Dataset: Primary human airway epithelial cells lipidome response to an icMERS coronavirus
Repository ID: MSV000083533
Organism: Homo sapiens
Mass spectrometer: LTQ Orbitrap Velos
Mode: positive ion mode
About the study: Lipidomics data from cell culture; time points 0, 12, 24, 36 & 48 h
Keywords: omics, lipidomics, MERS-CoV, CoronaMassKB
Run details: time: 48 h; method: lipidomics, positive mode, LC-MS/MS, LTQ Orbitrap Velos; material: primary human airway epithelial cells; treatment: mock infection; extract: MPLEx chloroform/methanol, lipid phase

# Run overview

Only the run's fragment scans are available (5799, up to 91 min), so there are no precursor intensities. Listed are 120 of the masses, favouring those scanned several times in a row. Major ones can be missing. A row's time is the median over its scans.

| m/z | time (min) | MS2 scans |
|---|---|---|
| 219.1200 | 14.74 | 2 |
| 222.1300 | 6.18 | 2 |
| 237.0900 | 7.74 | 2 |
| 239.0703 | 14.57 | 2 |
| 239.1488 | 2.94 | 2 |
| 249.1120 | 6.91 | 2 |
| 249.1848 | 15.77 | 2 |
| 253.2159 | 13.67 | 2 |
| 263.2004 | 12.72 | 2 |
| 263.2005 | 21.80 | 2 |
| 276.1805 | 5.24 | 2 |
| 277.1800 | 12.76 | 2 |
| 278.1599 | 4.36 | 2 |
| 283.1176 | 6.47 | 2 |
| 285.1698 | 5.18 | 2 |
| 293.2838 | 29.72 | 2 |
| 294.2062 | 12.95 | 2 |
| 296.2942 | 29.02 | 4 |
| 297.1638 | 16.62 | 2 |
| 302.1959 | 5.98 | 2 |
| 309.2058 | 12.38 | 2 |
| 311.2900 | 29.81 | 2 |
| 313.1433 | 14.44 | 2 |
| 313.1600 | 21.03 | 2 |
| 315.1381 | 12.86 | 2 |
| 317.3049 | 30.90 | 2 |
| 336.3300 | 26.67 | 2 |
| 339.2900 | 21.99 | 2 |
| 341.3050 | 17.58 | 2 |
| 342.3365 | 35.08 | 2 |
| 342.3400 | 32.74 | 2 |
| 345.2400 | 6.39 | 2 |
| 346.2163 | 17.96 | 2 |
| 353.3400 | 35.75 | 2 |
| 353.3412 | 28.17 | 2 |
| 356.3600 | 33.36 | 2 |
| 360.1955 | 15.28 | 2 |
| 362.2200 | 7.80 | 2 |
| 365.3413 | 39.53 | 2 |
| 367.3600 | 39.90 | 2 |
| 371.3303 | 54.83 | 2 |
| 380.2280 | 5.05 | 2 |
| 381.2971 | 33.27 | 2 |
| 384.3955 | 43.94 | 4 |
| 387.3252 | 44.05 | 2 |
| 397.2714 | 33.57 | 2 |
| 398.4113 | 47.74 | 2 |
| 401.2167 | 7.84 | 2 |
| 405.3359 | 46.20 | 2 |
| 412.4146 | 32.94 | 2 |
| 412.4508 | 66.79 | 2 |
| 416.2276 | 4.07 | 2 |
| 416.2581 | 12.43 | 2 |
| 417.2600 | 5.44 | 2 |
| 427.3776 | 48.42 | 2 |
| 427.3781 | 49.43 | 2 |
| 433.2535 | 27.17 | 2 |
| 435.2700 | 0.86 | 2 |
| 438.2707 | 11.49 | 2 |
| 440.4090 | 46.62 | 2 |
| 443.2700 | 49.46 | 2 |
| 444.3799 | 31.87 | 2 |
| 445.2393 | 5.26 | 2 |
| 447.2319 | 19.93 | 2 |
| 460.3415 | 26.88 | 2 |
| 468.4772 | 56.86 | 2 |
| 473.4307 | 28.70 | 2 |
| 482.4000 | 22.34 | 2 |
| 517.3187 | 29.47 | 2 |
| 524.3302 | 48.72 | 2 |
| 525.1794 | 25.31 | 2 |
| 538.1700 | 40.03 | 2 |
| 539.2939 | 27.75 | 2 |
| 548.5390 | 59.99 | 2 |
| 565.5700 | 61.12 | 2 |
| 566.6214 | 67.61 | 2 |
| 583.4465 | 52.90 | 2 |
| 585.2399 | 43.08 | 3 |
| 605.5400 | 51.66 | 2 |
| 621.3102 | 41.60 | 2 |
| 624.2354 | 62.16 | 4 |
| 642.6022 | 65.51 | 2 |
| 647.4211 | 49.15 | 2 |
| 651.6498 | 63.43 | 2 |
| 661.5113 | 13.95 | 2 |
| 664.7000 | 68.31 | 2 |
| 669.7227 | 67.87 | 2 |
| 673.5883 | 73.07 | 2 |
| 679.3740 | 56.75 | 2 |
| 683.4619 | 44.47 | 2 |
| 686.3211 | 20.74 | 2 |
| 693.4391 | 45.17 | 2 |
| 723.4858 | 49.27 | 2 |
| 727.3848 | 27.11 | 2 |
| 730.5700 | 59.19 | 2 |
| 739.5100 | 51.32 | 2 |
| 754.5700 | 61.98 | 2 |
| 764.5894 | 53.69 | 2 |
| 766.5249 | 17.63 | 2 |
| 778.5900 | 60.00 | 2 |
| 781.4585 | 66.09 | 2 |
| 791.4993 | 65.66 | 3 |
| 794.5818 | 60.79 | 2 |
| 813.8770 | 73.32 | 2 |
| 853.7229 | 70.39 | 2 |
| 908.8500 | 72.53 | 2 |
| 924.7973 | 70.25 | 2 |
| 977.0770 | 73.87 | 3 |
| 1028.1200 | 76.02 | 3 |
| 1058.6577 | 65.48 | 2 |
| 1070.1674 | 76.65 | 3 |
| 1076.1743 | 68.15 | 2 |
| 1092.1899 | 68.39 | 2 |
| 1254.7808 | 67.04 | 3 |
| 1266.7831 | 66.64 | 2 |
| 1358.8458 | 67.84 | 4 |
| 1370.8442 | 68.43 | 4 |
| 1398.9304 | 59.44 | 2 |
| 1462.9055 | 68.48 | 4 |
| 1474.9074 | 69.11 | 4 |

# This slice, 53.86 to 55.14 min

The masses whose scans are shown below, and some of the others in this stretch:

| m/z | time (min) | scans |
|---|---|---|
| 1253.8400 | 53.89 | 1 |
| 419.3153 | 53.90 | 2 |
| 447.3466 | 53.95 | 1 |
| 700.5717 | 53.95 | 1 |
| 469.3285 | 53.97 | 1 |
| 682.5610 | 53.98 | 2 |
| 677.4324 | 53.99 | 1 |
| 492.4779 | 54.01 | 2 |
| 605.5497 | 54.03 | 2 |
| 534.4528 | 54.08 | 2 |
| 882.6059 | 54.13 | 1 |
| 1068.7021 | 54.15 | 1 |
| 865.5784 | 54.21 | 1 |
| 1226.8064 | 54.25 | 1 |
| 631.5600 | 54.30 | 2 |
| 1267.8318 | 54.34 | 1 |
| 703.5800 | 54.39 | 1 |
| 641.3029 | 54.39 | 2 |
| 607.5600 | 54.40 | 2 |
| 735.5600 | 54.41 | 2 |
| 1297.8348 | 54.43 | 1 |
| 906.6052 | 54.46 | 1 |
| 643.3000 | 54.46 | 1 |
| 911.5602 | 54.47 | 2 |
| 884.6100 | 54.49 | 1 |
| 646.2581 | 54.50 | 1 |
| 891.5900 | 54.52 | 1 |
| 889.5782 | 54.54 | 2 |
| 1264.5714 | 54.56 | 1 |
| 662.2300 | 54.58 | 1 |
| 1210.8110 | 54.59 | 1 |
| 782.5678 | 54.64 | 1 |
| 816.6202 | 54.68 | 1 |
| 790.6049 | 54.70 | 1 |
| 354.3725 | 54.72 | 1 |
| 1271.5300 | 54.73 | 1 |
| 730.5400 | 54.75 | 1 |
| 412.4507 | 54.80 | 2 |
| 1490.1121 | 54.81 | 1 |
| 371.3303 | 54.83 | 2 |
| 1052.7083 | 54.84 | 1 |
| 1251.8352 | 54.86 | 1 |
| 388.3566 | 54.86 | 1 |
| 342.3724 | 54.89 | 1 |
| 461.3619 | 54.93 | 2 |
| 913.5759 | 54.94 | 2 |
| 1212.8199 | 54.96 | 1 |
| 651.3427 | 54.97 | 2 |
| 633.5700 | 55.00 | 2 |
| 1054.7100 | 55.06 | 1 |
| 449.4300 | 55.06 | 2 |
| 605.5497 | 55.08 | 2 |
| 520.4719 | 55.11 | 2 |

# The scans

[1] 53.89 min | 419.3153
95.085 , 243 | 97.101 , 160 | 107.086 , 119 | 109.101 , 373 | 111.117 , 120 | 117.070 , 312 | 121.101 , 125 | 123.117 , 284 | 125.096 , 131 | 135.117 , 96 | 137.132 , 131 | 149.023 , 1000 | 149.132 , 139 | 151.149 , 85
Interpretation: Ranked ion formulas (unconfirmed): C26H43O4+ 0.87. Assuming C26H43O4+: peaks explained: 151.149 C11H19+, 149.132 C11H17+, 149.023 C8H5O3+, 137.132 C10H17+, 135.117 C10H15+, 125.096 C8H13O+, 123.117 C9H15+, 121.101 C9H13+, 117.070 C9H9+, 111.117 C8H15+, 109.101 C8H13+, 107.086 C8H11+, 97.101 C7H13+, 95.085 C7H11+. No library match.

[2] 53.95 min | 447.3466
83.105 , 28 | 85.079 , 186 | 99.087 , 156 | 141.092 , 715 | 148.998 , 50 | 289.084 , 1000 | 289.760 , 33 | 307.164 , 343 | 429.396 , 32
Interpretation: Ion formula probably C28H47O4+. A better scan would help confirm this. Some main peaks are unassigned, so the spectrum may be mixed.

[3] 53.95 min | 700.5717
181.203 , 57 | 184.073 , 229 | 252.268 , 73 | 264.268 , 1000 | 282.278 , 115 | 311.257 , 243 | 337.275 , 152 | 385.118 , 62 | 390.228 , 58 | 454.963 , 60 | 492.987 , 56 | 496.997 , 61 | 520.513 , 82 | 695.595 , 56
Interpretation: Level 3: HexCer 18:1;O2/16:0 | C40H77NO8 | [M+H]+. Double-bond positions are not determined.
Assigned peaks:
252.268 C17H34N+
264.268 C18H34N+
282.278 C18H36NO+
311.257 C19H35O3+
337.275 C21H37O3+

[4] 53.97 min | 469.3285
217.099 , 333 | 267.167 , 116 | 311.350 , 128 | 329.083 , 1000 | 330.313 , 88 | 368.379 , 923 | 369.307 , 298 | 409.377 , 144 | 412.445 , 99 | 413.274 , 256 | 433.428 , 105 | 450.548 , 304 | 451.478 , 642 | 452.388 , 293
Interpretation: Ion formula probably C28H46NaO4+. This ion alone may not settle the call.

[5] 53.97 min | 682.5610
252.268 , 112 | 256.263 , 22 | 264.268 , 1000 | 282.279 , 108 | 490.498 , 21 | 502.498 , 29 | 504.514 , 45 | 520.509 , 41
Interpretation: Likely the lipid HexCer 34:1;O2 (C40H77NO8, [M+H-H2O]+).
Assigned peaks:
252.268 C17H34N+
264.268 C18H34N+
282.279 C18H36NO+
504.514 C34H66NO+
520.509 C34H66NO2+

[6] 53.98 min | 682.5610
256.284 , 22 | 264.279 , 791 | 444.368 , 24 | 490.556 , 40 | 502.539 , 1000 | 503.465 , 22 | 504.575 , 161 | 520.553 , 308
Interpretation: Reads as inorganic or metal-containing ion.

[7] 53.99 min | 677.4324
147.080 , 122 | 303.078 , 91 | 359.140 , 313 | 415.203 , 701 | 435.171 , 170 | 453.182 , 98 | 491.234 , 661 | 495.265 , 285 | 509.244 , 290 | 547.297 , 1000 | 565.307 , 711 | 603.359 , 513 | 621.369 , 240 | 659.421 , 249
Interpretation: Ion formula probably C42H62O5P+.
Assigned peaks:
147.080 C10H11O+
303.078 C16H16O4P+
359.140 C20H24O4P+
415.203 C24H32O4P+
435.171 C26H28O4P+
453.182 C26H30O5P+
491.234 C30H36O4P+
495.265 C30H40O4P+
509.244 C30H38O5P+
547.297 C34H44O4P+
565.307 C34H46O5P+
603.359 C38H52O4P+ (C4H10O lost)
621.369 C38H54O5P+ (C4H8 lost)
659.421 C42H60O4P+ (H2O lost)

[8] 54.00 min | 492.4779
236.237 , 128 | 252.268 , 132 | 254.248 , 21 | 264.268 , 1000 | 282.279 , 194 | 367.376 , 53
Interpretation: Lipid: Cer 18:1;O2/14:0 (C32H63NO3, [M+H-H2O]+).
Assigned peaks:
236.237 C16H30N+
252.268 C17H34N+
264.268 C18H34N+
282.279 C18H36NO+

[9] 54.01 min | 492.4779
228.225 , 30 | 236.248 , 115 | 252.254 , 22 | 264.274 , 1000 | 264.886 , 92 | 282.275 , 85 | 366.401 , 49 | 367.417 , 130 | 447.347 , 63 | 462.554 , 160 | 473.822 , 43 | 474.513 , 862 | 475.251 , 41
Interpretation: Ion formula probably C32H62NO2+. Some main peaks are unassigned, so the spectrum may be mixed.

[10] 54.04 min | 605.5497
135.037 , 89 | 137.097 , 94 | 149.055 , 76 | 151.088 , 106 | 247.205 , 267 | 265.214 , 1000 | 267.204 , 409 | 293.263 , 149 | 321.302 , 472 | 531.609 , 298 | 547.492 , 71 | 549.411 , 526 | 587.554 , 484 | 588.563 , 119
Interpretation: Ion formula probably C39H73O4+.

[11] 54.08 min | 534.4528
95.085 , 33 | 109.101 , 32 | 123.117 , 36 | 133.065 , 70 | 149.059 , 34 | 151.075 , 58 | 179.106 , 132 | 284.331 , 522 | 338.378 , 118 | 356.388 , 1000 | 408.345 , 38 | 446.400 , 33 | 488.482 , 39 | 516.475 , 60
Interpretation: Ranked ion formulas (unconfirmed): C33H60NO4+ 0.58. Assuming C33H60NO4+: assigned ions: 356.388 C23H50NO+, 338.378 C23H48N+, 284.331 C19H42N+, 179.106 C11H15O2+, 151.075 C9H11O2+, 133.065 C9H9O+. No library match.

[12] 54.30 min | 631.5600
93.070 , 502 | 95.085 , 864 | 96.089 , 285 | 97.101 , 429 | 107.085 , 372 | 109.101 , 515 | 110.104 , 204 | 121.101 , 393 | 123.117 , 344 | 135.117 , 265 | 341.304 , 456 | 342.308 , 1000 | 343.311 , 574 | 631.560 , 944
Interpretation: Low-mass fragments fit 135.117 C10H15+, 123.117 C9H15+, 121.101 C9H13+, 109.101 C8H13+, 107.085 C8H11+, 97.101 C7H13+, 95.085 C7H11+, 93.070 C7H9+. Formula: undetermined. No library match.

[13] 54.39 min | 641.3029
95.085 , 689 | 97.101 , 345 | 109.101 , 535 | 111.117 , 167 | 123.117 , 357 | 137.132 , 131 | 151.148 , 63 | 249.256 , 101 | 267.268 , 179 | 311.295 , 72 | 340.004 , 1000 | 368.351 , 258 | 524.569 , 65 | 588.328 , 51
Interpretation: Low-mass fragments fit 151.148 C11H19+, 137.132 C10H17+, 123.117 C9H15+, 111.117 C8H15+, 109.101 C8H13+, 97.101 C7H13+, 95.085 C7H11+. Formula: undetermined. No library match.

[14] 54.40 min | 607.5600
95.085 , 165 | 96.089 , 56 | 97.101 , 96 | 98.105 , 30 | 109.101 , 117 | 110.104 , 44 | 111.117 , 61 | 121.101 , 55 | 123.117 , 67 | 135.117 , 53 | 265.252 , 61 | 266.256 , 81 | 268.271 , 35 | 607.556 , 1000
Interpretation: Low-mass fragments fit 135.117 C10H15+, 123.117 C9H15+, 121.101 C9H13+, 111.117 C8H15+, 109.101 C8H13+, 97.101 C7H13+, 95.085 C7H11+. Formula: undetermined. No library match.

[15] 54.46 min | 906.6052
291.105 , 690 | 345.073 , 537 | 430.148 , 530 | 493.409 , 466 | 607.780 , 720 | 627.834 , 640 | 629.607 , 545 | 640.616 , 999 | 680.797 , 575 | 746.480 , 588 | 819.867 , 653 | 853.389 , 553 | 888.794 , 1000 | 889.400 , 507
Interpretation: Ion formula C47H89NO13P+; adduct and structure open. This ion alone may not settle the call.

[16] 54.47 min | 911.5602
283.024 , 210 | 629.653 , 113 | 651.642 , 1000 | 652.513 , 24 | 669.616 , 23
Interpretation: Likely the lipid PI 38:3 (C47H85O13P, [M+Na]+). A better scan would help confirm this.

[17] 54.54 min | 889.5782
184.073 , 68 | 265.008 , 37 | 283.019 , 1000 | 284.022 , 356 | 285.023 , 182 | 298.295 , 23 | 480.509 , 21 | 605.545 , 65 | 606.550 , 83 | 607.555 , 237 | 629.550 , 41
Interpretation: Appears at about the same time as scan 16, and together they fit one molecule, C47H85O13P, as [M+Na]+ there and [M+H]+ here. The ion is then C47H86O13P+.

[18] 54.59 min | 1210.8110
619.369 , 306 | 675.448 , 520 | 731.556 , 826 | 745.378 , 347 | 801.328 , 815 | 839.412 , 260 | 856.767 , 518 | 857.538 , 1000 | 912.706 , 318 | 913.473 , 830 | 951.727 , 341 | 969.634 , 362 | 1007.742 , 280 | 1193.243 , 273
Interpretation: C61H109N11NaO12+; most likely C61H109N11O12 as [M+Na]+. No structure assigned. Class: Peptidomimetics.
Ranked candidates for C61H109N11O12 [M+Na]+:
Cyclosporin B, CC=CCC(C)C(O)C1C(=O)NC(C)C(=O)N(C)CC(=O)N(C)C(CC(C)C)C(=O)NC(C(C)C)C(=O)N(C)C(CC(C)C)C(=O)NC(C)C(=O)NC(C)C(=O)N(C)C(CC(C)C)C(=O)N(C)C(CC(C)C)C(=O)N(C)C(C(C)C)C(=O)N1C: 21%
cyclosporin A metabolite M21, CC=CCC(C)C(O)C1C(=O)NC(CC)C(=O)N(C)CC(=O)NC(CC(C)C)C(=O)NC(C(C)C)C(=O)N(C)C(CC(C)C)C(=O)NC(C)C(=O)NC(C)C(=O)N(C)C(CC(C)C)C(=O)N(C)C(CC(C)C)C(=O)N(C)C(C(C)C)C(=O)N1C: 7%
Cyclosporin E, CC=CCC(C)C(O)C1C(=O)NC(CC)C(=O)N(C)CC(=O)N(C)C(CC(C)C)C(=O)NC(C(C)C)C(=O)N(C)C(CC(C)C)C(=O)NC(C)C(=O)NC(C)C(=O)N(C)C(CC(C)C)C(=O)N(C)C(CC(C)C)C(=O)NC(C(C)C)C(=O)N1C: 7%
CC=CCC(C)C(O)C1C(=O)NC(CC)C(=O)N(C)CC(=O)N(C)C(C(C)C)C(=O)NC(C(C)C)C(=O)N(C)C(CC(C)C)C(=O)NC(C)C(=O)NC(C)C(=O)N(C)C(CC(C)C)C(=O)N(C)C(CC(C)C)C(=O)N(C)C(C(C)C)C(=O)N1C: 4%
CC=CCC(C)C(O)C1C(=O)NC(CC)C(=O)N(C)CC(=O)N(C)C(CC(C)C)C(=O)NC(CC)C(=O)N(C)C(CC(C)C)C(=O)NC(C)C(=O)NC(C)C(=O)N(C)C(CC(C)C)C(=O)N(C)C(CC(C)C)C(=O)N(C)C(C(C)C)C(=O)N1C: 3%
something else: 58%
Assigned peaks:
839.412 C40H60N6NaO12+
913.473 C41H66N10NaO12+

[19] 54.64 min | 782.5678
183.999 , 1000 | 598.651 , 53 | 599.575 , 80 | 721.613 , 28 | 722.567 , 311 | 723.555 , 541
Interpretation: Ion formula probably C44H81NO8P+.

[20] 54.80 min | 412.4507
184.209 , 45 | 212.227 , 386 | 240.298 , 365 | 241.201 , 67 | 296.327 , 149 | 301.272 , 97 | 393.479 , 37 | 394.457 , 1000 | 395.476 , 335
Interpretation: Ion formula C27H58NO+; adduct and structure open. A better scan would help confirm this.

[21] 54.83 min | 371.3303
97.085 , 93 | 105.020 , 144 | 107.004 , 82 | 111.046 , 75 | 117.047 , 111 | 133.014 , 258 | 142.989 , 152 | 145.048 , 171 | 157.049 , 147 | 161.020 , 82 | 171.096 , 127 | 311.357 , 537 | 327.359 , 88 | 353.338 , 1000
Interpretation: Ion formula probably C26H43O+. A better scan would help confirm this. Some main peaks are unassigned, so the spectrum may be mixed.

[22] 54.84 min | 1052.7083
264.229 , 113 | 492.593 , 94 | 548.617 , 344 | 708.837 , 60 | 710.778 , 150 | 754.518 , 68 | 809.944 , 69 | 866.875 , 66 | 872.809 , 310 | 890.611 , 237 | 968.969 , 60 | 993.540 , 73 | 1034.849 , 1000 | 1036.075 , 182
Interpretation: Ion formula probably C54H102NO18+. A better scan would help confirm this. Some main peaks are unassigned, so the spectrum may be mixed.

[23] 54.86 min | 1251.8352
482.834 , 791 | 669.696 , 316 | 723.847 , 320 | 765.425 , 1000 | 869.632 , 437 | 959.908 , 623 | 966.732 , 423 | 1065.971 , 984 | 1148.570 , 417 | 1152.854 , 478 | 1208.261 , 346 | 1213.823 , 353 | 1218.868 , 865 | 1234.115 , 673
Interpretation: Ion formula probably C63H112N12NaO12+. This ion alone may not settle the call.

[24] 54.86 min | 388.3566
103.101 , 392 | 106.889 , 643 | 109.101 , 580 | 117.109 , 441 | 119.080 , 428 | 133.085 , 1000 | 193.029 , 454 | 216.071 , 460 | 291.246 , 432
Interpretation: Ion formula probably C26H46NO+. This ion alone may not settle the call.

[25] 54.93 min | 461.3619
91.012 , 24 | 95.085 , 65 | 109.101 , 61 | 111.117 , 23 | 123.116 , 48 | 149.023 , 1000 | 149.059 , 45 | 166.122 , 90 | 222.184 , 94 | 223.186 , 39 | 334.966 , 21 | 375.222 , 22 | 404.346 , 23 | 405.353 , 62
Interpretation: Ion formula probably C29H49O4+.
Ranked candidates for C29H48O4 [M+H]+:
1-O-decyl 2-O-undecyl benzene-1,2-dicarboxylate, CCCCCCCCCCCOC(=O)c1ccccc1C(=O)OCCCCCCCCCC: 16%
1-O-decyl 2-O-(9-methyldecyl) benzene-1,2-dicarboxylate, CCCCCCCCCCOC(=O)c1ccccc1C(=O)OCCCCCCCCC(C)C: 8%
2-O-(8-methylnonyl) 1-O-undecyl benzene-1,2-dicarboxylate, CCCCCCCCCCCOC(=O)c1ccccc1C(=O)OCCCCCCCC(C)C: 5%
CCCCCCCCCCCCCCOC(=O)c1ccccc1C(=O)OC(C)CCC(C)C: 3%
something else: 68%
Assigned peaks:
95.085 C7H11+
109.101 C8H13+
123.116 C9H15+
149.023 C8H5O3+
149.059 C9H9O2+

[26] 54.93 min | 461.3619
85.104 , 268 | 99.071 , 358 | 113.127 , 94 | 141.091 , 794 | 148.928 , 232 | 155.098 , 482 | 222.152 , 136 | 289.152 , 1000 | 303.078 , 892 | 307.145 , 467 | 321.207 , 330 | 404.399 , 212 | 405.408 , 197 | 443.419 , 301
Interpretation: Ion formula probably C29H49O4+. A better scan would help confirm this. Some main peaks are unassigned, so the spectrum may be mixed.

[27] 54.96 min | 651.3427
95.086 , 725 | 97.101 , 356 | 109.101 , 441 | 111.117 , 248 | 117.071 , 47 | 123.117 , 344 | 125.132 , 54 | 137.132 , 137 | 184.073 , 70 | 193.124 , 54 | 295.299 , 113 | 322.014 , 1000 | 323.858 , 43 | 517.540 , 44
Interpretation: Low-mass fragments fit 137.132 C10H17+, 125.132 C9H17+, 123.117 C9H15+, 111.117 C8H15+, 109.101 C8H13+, 97.101 C7H13+, 95.086 C7H11+. Formula: undetermined. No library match.

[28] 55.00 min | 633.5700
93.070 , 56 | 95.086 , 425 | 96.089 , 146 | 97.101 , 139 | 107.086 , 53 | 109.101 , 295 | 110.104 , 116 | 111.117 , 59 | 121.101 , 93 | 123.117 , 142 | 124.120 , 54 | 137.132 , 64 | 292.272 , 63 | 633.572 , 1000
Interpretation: Low-mass fragments fit 137.132 C10H17+, 123.117 C9H15+, 121.101 C9H13+, 111.117 C8H15+, 109.101 C8H13+, 107.086 C8H11+, 97.101 C7H13+, 95.086 C7H11+, 93.070 C7H9+. Formula: undetermined. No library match.

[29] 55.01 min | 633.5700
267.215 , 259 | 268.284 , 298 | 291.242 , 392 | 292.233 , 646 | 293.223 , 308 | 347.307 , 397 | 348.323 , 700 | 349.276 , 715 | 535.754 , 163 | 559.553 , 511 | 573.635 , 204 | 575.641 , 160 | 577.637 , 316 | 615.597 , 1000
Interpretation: Formula: undetermined. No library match.

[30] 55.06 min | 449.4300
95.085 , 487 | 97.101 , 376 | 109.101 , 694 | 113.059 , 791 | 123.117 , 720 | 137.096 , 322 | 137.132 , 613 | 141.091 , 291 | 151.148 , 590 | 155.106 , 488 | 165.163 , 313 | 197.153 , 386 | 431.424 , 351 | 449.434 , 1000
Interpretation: Low-mass fragments fit 165.163 C12H21+, 151.148 C11H19+, 141.091 C8H13O2+, 137.132 C10H17+, 123.117 C9H15+, 109.101 C8H13+, 97.101 C7H13+, 95.085 C7H11+. Formula: undetermined. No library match.

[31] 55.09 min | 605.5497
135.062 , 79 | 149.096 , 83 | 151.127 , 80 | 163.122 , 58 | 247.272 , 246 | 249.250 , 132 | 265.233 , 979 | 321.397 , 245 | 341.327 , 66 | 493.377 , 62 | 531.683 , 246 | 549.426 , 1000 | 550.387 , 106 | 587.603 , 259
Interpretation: Ion formula C39H73O4+; adduct and structure open. A better scan would help confirm this. Some main peaks are unassigned, so the spectrum may be mixed.

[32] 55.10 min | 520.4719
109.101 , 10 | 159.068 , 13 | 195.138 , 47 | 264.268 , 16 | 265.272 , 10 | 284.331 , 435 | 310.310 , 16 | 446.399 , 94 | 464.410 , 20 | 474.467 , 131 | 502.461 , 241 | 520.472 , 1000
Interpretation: C33H62NO3+; most likely C33H61NO3 as [M+H]+. No structure assigned.
Assigned peaks:
195.138 C12H19O2+
284.331 C19H42N+
446.399 C29H52NO2+ (C4H10O lost)
464.410 C29H54NO3+ (C4H8 lost)
474.467 C32H60NO+ (CH2O2 lost)
502.461 C33H60NO2+ (H2O lost)
520.472 precursor

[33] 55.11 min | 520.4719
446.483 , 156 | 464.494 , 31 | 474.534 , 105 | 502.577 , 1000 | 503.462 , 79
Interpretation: Ion formula C33H62NO3+; adduct and structure open. A better scan would help confirm this. Some main peaks are unassigned, so the spectrum may be mixed.

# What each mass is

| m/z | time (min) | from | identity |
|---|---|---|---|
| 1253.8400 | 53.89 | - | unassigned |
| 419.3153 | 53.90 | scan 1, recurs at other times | unassigned (perhaps background, or a peak's tail) |
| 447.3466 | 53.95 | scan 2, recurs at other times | tentatively C28H47O4+ (the spectrum may be mixed) (perhaps background, or a peak's tail) |
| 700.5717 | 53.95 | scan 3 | HexCer 18:1;O2/16:0, C40H77NO8 [M+H]+ |
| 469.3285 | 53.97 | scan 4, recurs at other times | tentatively C28H46NaO4+ (perhaps background, or a peak's tail) |
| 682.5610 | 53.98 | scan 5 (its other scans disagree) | likely HexCer 34:1;O2, C40H77NO8 [M+H-H2O]+ |
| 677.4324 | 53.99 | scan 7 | tentatively C42H62O5P+ |
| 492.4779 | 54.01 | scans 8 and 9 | Cer 18:1;O2/14:0, C32H63NO3 [M+H-H2O]+ |
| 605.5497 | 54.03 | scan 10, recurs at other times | tentatively C39H73O4+ (perhaps background, or a peak's tail) |
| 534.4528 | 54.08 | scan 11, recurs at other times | unassigned (perhaps background, or a peak's tail) |
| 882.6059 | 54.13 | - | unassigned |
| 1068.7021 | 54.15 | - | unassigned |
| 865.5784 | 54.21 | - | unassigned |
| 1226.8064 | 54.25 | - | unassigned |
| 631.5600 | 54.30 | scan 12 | unassigned |
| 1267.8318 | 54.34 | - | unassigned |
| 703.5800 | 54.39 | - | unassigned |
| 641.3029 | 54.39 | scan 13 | unassigned |
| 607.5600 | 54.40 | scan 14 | unassigned |
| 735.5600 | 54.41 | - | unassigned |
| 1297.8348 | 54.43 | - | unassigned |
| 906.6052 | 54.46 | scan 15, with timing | probably [M+NH4]+ of the molecule that gives 911.5602 (likely PI 38:3) |
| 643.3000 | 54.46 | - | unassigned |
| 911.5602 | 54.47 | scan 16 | likely PI 38:3, C47H85O13P [M+Na]+ |
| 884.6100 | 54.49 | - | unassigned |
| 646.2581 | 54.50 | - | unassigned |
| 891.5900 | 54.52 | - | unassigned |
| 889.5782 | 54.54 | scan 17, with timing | probably [M+H]+ of the molecule that gives 911.5602 (likely PI 38:3) |
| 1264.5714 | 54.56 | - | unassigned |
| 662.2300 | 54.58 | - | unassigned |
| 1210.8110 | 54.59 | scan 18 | probably C61H109N11O12 [M+Na]+ |
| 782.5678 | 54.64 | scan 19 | tentatively C44H81NO8P+ |
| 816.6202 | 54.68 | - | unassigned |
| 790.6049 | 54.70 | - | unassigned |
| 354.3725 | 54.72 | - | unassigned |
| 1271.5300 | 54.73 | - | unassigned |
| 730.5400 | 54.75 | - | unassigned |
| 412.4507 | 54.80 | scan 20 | probably C27H58NO+ |
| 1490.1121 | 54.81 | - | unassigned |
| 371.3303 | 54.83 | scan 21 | tentatively C26H43O+ (the spectrum may be mixed) |
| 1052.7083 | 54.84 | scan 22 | tentatively C54H102NO18+ (the spectrum may be mixed) |
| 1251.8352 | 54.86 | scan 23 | tentatively C63H112N12NaO12+ |
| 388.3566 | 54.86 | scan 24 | tentatively C26H46NO+ |
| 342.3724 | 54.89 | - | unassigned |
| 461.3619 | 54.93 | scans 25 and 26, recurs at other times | tentatively C29H49O4+ (perhaps background, or a peak's tail) |
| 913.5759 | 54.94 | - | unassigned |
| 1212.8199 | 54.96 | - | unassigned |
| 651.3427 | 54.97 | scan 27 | unassigned |
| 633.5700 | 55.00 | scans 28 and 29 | unassigned |
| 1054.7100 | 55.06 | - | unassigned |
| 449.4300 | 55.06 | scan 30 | unassigned |
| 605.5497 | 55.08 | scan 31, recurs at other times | probably C39H73O4+ (the spectrum may be mixed) (perhaps background, or a peak's tail) |
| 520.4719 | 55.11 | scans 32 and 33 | probably C33H61NO3 [M+H]+ |

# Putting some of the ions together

- At 54.47 min, 3 masses probably come from one molecule, likely PI 38:3 (C47H85O13P): 911.5602 [M+Na]+, 889.5782 [M+H]+ and 906.6052 [M+NH4]+.